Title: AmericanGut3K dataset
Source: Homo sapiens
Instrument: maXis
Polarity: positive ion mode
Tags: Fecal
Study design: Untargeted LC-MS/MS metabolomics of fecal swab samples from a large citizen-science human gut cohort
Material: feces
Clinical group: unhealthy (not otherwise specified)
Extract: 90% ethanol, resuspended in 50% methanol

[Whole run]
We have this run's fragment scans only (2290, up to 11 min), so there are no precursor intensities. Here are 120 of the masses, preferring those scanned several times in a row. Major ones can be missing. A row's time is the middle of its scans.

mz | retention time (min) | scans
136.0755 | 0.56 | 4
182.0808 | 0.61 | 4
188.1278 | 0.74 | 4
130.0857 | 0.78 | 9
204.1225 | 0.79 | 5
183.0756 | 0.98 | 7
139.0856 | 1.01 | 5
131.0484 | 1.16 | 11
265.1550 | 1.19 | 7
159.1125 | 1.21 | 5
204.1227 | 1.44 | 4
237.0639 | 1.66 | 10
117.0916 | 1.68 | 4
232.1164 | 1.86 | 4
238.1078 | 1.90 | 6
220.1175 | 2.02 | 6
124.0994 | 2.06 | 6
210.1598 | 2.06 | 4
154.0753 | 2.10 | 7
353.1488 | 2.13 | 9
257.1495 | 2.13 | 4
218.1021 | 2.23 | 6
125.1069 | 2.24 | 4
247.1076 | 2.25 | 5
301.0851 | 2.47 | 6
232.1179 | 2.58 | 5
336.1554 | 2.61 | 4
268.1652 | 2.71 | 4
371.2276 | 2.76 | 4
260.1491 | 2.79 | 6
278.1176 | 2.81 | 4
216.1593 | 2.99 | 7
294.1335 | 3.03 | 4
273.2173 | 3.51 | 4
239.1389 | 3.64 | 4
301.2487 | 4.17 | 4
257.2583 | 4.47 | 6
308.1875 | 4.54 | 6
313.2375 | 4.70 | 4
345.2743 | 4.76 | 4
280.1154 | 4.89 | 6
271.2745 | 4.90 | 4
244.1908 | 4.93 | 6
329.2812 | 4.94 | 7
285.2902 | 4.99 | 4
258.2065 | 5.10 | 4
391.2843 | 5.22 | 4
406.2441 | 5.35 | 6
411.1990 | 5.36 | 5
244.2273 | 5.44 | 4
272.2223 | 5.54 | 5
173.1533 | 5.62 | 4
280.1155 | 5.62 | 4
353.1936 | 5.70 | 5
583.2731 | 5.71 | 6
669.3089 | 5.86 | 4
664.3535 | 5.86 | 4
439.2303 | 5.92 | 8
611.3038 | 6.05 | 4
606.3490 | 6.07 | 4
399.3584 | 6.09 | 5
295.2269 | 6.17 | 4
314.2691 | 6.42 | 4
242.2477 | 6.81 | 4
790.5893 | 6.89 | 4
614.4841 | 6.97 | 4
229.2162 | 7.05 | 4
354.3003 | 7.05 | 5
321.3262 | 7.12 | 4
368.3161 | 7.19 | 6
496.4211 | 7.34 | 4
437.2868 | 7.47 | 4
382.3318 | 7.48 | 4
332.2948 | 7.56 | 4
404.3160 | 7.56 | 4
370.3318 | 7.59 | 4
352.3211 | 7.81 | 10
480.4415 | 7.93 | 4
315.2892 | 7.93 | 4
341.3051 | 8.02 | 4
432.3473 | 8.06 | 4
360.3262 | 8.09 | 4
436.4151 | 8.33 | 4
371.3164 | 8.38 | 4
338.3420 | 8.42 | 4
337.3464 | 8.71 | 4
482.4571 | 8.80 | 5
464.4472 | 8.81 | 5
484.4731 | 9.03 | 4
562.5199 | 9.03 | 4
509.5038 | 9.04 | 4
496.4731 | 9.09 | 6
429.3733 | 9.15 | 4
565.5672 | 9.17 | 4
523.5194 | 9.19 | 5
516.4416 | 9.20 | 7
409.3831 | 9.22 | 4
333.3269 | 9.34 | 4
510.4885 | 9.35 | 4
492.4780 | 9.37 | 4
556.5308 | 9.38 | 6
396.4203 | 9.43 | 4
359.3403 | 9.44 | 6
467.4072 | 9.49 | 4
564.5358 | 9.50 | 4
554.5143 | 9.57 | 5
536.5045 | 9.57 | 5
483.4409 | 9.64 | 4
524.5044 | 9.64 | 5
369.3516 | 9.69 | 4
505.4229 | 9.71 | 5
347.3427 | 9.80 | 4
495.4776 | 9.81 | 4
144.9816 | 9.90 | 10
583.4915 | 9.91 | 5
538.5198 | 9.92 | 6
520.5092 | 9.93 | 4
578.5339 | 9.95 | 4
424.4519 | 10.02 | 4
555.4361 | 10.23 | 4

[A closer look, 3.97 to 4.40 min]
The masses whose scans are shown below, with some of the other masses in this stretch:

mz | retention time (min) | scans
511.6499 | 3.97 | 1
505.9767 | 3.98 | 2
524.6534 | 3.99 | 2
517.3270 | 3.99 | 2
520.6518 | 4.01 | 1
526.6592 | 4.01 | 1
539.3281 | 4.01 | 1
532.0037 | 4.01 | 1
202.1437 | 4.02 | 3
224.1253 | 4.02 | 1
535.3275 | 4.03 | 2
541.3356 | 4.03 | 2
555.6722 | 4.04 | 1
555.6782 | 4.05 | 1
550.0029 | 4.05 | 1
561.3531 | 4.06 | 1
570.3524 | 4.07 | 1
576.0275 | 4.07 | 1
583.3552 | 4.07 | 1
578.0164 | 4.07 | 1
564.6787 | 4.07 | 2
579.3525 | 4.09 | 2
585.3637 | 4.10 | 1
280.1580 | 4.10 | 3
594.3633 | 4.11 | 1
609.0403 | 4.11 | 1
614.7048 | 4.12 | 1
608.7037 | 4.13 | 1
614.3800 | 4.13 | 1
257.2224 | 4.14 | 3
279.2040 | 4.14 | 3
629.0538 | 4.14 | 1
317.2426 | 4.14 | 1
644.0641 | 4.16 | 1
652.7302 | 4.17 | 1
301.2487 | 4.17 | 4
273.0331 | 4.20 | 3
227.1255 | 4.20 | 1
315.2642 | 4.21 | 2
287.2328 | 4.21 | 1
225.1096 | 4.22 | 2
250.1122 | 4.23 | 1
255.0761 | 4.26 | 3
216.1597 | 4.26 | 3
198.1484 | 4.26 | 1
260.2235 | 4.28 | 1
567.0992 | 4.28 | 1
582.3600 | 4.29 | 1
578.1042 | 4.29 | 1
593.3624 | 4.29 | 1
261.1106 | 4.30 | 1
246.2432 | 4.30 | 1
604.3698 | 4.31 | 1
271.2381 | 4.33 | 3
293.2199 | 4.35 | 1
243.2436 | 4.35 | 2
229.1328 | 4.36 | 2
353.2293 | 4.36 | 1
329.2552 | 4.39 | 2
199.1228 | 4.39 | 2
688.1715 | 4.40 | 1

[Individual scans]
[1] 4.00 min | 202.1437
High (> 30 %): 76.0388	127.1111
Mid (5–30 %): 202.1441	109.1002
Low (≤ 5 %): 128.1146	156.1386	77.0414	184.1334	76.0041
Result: Neutral formula C10H19NO3 ([M+H]+); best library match Capryloylglycine, SMILES CCCCCCCC(=O)NCC(=O)O.
Assigned peaks: 76.0388 C2H6NO2+ (loss of C8H14O); 109.1002 C8H13+ (loss of C2H7NO3); 127.1111 C8H15O+ (*C(=O)CCCCCCC); 156.1386 C9H18NO+ (loss of CH2O2); 202.1441 C10H20NO3+ precursor

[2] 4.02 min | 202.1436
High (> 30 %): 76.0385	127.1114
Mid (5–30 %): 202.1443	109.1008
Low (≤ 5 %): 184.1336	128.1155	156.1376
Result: [M+H]+ of C10H19NO3: Capryloylglycine, CCCCCCCC(=O)NCC(=O)O.
Assigned peaks: 76.0385 C2H6NO2+ (loss of C8H14O); 109.1008 C8H13+ (loss of C2H7NO3); 127.1114 C8H15O+ (*C(=O)CCCCCCC); 202.1443 C10H20NO3+ precursor
Chance of each structure for C10H19NO3 [M+H]+: Capryloylglycine, CCCCCCCC(=O)NCC(=O)O: 100%; not listed: 0%

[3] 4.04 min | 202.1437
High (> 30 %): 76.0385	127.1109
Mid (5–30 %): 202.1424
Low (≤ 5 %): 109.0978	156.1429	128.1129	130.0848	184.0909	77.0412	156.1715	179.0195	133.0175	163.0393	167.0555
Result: [M+H]+ of Capryloylglycine (C10H19NO3); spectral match. CCCCCCCC(=O)NCC(=O)O.
Assigned peaks: 76.0385 C2H6NO2+ (loss of C8H14O); 127.1109 C8H15O+ (*C(=O)CCCCCCC); 202.1424 C10H20NO3+ precursor

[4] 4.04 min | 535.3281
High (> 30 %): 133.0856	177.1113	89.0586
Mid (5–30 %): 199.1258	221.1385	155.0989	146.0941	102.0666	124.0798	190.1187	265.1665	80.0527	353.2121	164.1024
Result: Ion formula probably C30H47O8+. This scan alone may not settle the call.

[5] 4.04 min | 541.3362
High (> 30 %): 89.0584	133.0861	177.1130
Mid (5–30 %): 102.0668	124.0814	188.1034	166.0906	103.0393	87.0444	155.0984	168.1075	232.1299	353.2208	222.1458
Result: Fragments with one fitting formula: 133.0861 C6H13O3+, 87.0444 C4H7O2+.

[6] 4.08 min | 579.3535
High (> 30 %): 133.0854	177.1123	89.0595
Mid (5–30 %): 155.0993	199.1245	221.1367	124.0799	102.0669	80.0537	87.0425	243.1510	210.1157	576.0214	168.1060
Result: Ion formula probably C32H51O9+. This scan alone may not settle the call.

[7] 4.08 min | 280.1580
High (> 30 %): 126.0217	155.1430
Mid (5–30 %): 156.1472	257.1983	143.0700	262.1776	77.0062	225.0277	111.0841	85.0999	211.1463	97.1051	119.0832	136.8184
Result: [M+H]+ of C12H25NO4S; a weak lead is Tau-C10:0, CCCCCCCCCC(=O)NCCS(=O)(=O)O or something close to it.
Assigned peaks: 77.0062 C2H5OS+; 126.0217 C2H8NO3S+ (loss of C10H18O); 143.0700 C7H11O3+; 155.1430 C10H19O+ (loss of C2H7NO3S)
Chance of each structure for C12H25NO4S [M+H]+: Tau-C10:0, CCCCCCCCCC(=O)NCCS(=O)(=O)O: 34%; not listed: 66%

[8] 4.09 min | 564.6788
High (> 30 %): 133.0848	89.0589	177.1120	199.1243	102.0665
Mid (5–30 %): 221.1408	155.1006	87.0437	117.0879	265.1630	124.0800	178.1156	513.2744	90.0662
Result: Fragments with one fitting formula: 89.0589 C4H9O2+, 87.0437 C4H7O2+.

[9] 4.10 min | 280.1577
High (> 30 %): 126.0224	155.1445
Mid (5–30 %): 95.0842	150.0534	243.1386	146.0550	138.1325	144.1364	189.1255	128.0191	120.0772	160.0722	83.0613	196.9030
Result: [M+H]+ of C12H25NO4S; probably Tau-C10:0, CCCCCCCCCC(=O)NCCS(=O)(=O)O or a near isomer.

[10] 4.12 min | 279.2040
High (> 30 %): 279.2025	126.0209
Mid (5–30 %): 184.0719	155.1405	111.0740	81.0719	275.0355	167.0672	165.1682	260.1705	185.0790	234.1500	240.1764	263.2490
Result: Ion formula probably C14H28N2NaO2+. This ion alone may not settle the call.

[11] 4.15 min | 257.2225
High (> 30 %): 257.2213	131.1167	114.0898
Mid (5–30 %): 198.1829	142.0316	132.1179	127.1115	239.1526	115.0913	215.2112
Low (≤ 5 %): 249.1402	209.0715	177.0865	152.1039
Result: Ion formula probably C14H29N2O2+.

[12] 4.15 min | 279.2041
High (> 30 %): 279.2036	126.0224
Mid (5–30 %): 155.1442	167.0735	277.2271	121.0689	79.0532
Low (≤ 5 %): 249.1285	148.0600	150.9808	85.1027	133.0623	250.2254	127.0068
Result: Ion formula C14H28N2NaO2+; adduct and structure open. This ion alone may not settle the call.

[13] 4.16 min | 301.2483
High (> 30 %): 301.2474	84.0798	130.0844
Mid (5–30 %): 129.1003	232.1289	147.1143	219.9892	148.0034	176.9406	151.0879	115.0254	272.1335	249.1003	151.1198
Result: [M+H]+ of C16H32N2O3; probably Lys-C10:0, CCCCCCCCCC(=O)NC(CCCCN)C(=O)O or a near isomer.

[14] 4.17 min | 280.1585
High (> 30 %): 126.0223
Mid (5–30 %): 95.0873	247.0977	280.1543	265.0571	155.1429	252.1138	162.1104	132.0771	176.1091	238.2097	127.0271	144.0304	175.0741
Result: [M+H]+ of C12H25NO4S; a weak lead is Tau-C10:0, CCCCCCCCCC(=O)NCCS(=O)(=O)O or something close to it.
Assigned peaks: 126.0223 C2H8NO3S+ (loss of C10H18O); 155.1429 C10H19O+ (loss of C2H7NO3S); 176.1091 C8H18NOS+ (loss of C4H8O3); 280.1543 C12H26NO4S+ precursor
Chance of each structure for C12H25NO4S [M+H]+: Tau-C10:0, CCCCCCCCCC(=O)NCCS(=O)(=O)O: 23%; not listed: 77%

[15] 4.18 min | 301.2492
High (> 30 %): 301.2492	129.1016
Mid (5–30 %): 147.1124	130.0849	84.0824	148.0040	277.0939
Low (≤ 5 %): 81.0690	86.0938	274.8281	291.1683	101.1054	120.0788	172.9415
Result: [M+H]+ of C16H32N2O3; a weak lead is Lys-C10:0, CCCCCCCCCC(=O)NC(CCCCN)C(=O)O or something close to it.

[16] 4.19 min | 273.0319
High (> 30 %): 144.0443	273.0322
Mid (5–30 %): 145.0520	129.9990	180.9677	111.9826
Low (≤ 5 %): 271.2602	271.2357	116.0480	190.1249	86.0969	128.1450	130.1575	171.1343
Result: Ion formula probably C13H9N2O3S+. This scan alone may not settle the call.
Assigned peaks: 144.0443 C9H6NO+ (loss of C4H3NO2S); 145.0520 C9H7NO+•; 273.0322 C13H9N2O3S+ precursor
Chance of each structure for C13H8N2O3S [M+H]+: Indolokine A5, O=C(O)c1csc(C(=O)c2c[nH]c3ccccc23)n1: 25%; 1H-indole-3-carbonyl 1,3-thiazole-4-carboxylate, O=C(OC(=O)c1c[nH]c2ccccc12)c1cscn1: 5%; not listed: 70%

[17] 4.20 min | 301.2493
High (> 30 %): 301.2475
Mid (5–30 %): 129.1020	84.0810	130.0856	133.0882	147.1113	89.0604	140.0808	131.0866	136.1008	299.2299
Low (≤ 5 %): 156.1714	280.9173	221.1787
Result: [M+H]+ of C16H32N2O3; a weak lead is Lys-C10:0, CCCCCCCCCC(=O)NC(CCCCN)C(=O)O or something close to it.

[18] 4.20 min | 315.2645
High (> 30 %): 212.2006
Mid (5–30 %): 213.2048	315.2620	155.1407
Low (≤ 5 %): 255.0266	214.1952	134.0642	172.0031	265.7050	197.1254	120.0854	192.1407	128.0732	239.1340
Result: [M+H]+ of C17H34N2O3; best candidate, uncertain: 2-[3-(decanoylamino)propyl-dimethylazaniumyl]acetate, CCCCCCCCCC(=O)NCCC[N+](C)(C)CC(=O)[O-]. This scan alone may not settle the call.
Assigned peaks: 212.2006 C13H26NO+ (loss of C4H9NO2); 315.2620 C17H35N2O3+ precursor
Chance of each structure for C17H34N2O3 [M+H]+: 2-[3-(decanoylamino)propyl-dimethylazaniumyl]acetate, CCCCCCCCCC(=O)NCCC[N+](C)(C)CC(=O)[O-]: 62%; not listed: 38%

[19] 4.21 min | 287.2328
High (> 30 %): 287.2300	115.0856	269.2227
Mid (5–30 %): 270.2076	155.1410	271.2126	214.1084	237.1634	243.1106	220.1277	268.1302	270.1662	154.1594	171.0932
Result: Fragments with one fitting formula: 115.0856 C5H11N2O+.

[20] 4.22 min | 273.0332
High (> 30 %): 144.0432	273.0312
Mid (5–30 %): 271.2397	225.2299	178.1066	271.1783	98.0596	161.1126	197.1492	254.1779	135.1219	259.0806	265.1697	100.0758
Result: Ion formula probably C13H9N2O3S+. This scan alone may not settle the call.
Assigned peaks: 144.0432 C9H6NO+ (loss of C4H3NO2S); 273.0312 C13H9N2O3S+ precursor
Chance of each structure for C13H8N2O3S [M+H]+: Indolokine A5, O=C(O)c1csc(C(=O)c2c[nH]c3ccccc23)n1: 25%; 1H-indole-3-carbonyl 1,3-thiazole-4-carboxylate, O=C(OC(=O)c1c[nH]c2ccccc12)c1cscn1: 5%; not listed: 70%

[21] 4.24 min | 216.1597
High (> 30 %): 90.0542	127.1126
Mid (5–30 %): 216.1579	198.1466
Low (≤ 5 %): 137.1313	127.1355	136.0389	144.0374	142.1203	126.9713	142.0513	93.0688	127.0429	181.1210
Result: Ion formula C11H22NO3+; adduct and structure open. This scan alone may not settle the call.
Assigned peaks: 90.0542 C3H8NO2+ (loss of C8H14O); 137.1313 C10H17+ (loss of CH5NO3); 216.1579 C11H22NO3+ precursor

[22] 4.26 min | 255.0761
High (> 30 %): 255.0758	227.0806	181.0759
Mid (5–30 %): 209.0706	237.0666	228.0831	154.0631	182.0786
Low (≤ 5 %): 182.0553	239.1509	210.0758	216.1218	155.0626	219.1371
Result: Candidate ion formulas, none certain: C14H11N2O3+ 0.92. The first would be C14H10N2O3 as [M+H]+. Assuming C14H11N2O3+: assigned product ions: 227.0806 C13H11N2O2+, 209.0706 C13H9N2O+, 181.0759 C12H9N2+. Precursor loses CO to 227.0806, CH2O2 to 209.0706, C2H2O3 to 181.0759.

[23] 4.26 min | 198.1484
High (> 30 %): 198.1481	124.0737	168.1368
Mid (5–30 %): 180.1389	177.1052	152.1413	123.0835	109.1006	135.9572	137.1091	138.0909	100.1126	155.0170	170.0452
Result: Ion formula probably C11H20NO2+.

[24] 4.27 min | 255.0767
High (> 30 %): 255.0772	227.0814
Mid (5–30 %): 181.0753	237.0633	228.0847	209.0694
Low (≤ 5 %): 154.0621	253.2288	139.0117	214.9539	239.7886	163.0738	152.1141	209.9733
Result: Precursor loses CO to 227.0814, CH2O2 to 209.0694, C2H2O3 to 181.0753.

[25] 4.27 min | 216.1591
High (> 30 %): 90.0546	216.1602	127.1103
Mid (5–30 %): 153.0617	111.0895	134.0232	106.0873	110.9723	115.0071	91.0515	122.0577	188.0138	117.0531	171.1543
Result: Likely formula C11H21NO3 ([M+H]+, ion C11H22NO3+).
Assigned peaks: 90.0546 C3H8NO2+ (loss of C8H14O); 216.1602 C11H22NO3+ precursor
Chance of each structure for C11H21NO3 [M+H]+: Ala-C8:0, CCCCCCCC(=O)NC(C)C(=O)O: 13%; not listed: 87%

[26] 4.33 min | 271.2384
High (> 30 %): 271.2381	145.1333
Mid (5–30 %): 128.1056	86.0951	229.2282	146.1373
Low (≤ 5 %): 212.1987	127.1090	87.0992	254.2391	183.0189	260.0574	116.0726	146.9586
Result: Likely formula C15H30N2O2 ([M+H]+, ion C15H31N2O2+). This scan alone may not settle the call.
Assigned peaks: 128.1056 C7H14NO+ (loss of C8H17NO); 145.1333 C7H17N2O+ (loss of C8H14O); 271.2381 C15H31N2O2+ precursor
Chance of each structure for C15H30N2O2 [M+H]+: CCCCCCCC(=O)NCCCCCNC(C)=O (in silico): 11%; not listed: 89%

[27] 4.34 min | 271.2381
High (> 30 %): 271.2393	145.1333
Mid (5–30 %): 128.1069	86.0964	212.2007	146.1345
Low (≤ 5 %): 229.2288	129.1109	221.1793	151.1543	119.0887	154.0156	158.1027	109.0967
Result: Candidate ion formulas, none certain: C15H31N2O2+ 0.74. The first would be C15H30N2O2 as [M+H]+. Assuming C15H31N2O2+: fragment formulas: 212.2007 C13H26NO+, 145.1333 C7H17N2O+, 128.1069 C7H14NO+, 86.0964 C5H12N+.

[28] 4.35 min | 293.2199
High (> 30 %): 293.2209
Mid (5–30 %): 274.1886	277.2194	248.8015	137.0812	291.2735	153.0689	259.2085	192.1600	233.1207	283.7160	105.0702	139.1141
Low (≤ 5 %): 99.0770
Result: Elutes with scan 26, and together they fit one molecule, C15H30N2O2, as [M+H]+ there and [M+Na]+ here. From this scan alone: No confident match or formula.

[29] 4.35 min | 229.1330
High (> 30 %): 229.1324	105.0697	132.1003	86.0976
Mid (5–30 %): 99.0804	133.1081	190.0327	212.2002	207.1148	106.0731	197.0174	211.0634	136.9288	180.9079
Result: Fragments with one fitting formula: 105.0697 C8H9+, 99.0804 C6H11O+.

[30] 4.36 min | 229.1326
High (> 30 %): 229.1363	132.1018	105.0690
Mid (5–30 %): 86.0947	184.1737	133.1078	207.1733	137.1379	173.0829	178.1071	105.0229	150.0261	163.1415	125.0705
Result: Fragments with one fitting formula: 125.0705 C6H9N2O+, 105.0690 C8H9+.

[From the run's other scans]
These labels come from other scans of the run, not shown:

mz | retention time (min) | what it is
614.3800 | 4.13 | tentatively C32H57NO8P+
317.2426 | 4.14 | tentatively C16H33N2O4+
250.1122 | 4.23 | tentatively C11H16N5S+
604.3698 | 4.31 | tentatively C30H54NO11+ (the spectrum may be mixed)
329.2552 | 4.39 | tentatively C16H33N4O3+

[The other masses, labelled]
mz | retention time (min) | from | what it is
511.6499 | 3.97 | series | probably an ethoxylated polymer, one of a series with steps of C2H4O
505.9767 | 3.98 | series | probably an ethoxylated polymer, one of a series with steps of C2H4O
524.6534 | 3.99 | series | probably an ethoxylated polymer, one of a series with steps of C2H4O
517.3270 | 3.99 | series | probably an ethoxylated polymer, one of a series with steps of C2H4O
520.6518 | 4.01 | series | probably an ethoxylated polymer, one of a series with steps of C2H4O
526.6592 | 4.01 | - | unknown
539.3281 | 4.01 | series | probably an ethoxylated polymer, one of a series with steps of C2H4O
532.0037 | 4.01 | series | probably an ethoxylated polymer, one of a series with steps of C2H4O
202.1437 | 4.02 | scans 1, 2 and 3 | putatively Capryloylglycine, C10H19NO3 [M+H]+
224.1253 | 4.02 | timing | probably [M+Na]+ of the molecule that gives 202.1437 (putatively Capryloylglycine)
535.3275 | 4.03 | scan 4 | tentatively C30H47O8+, in a PEG-type series, so probably a contaminant
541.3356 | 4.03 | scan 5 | unknown
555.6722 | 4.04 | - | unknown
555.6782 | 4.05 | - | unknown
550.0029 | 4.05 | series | probably an ethoxylated polymer, one of a series with steps of C2H4O
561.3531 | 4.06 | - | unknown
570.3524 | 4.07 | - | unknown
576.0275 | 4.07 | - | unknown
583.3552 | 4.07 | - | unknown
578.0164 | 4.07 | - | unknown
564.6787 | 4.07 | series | probably an ethoxylated polymer, one of a series with steps of C2H4O
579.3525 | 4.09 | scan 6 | tentatively C32H51O9+, in a PEG-type series, so probably a contaminant
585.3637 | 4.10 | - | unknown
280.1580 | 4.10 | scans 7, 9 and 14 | likely Tau-C10:0 or an isomer, C12H25NO4S [M+H]+
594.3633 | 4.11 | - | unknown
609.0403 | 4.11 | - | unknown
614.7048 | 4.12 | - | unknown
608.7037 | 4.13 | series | probably an ethoxylated polymer, one of a series with steps of C2H4O
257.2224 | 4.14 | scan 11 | tentatively C14H29N2O2+
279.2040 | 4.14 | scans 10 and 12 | tentatively C14H28N2NaO2+
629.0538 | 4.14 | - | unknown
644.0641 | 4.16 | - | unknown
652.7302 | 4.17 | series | probably an ethoxylated polymer, one of a series with steps of C2H4O
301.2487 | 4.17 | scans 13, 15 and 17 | likely Lys-C10:0 or an isomer, C16H32N2O3 [M+H]+
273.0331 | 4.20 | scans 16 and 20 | tentatively C13H9N2O3S+
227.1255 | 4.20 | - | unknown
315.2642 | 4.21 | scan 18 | tentatively 2-[3-(decanoylamino)propyl-dimethylazaniumyl]acetate, C17H34N2O3 [M+H]+, usually a lab contaminant
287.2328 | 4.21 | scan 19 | unknown
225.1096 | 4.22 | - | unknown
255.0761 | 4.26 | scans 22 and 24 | unknown
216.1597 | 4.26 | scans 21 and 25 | probably C11H21NO3 [M+H]+
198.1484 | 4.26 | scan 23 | tentatively C11H20NO2+
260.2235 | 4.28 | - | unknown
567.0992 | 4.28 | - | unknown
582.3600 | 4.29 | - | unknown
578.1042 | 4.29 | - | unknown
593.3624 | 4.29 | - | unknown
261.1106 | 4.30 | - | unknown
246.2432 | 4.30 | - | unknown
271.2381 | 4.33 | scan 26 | probably C15H30N2O2 [M+H]+
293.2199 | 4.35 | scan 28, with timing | probably [M+Na]+ of the molecule that gives 271.2381 (C15H30N2O2)
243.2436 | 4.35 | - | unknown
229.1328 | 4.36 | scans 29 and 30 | unknown
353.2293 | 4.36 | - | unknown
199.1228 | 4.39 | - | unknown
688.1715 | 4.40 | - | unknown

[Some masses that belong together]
- At 4.02 min, 2 masses probably come from one molecule, putatively Capryloylglycine (C10H19NO3): 202.1437 [M+H]+ and 224.1253 [M+Na]+.
- At 4.33 min, 2 masses probably come from one molecule, C15H30N2O2: 271.2381 [M+H]+ and 293.2199 [M+Na]+.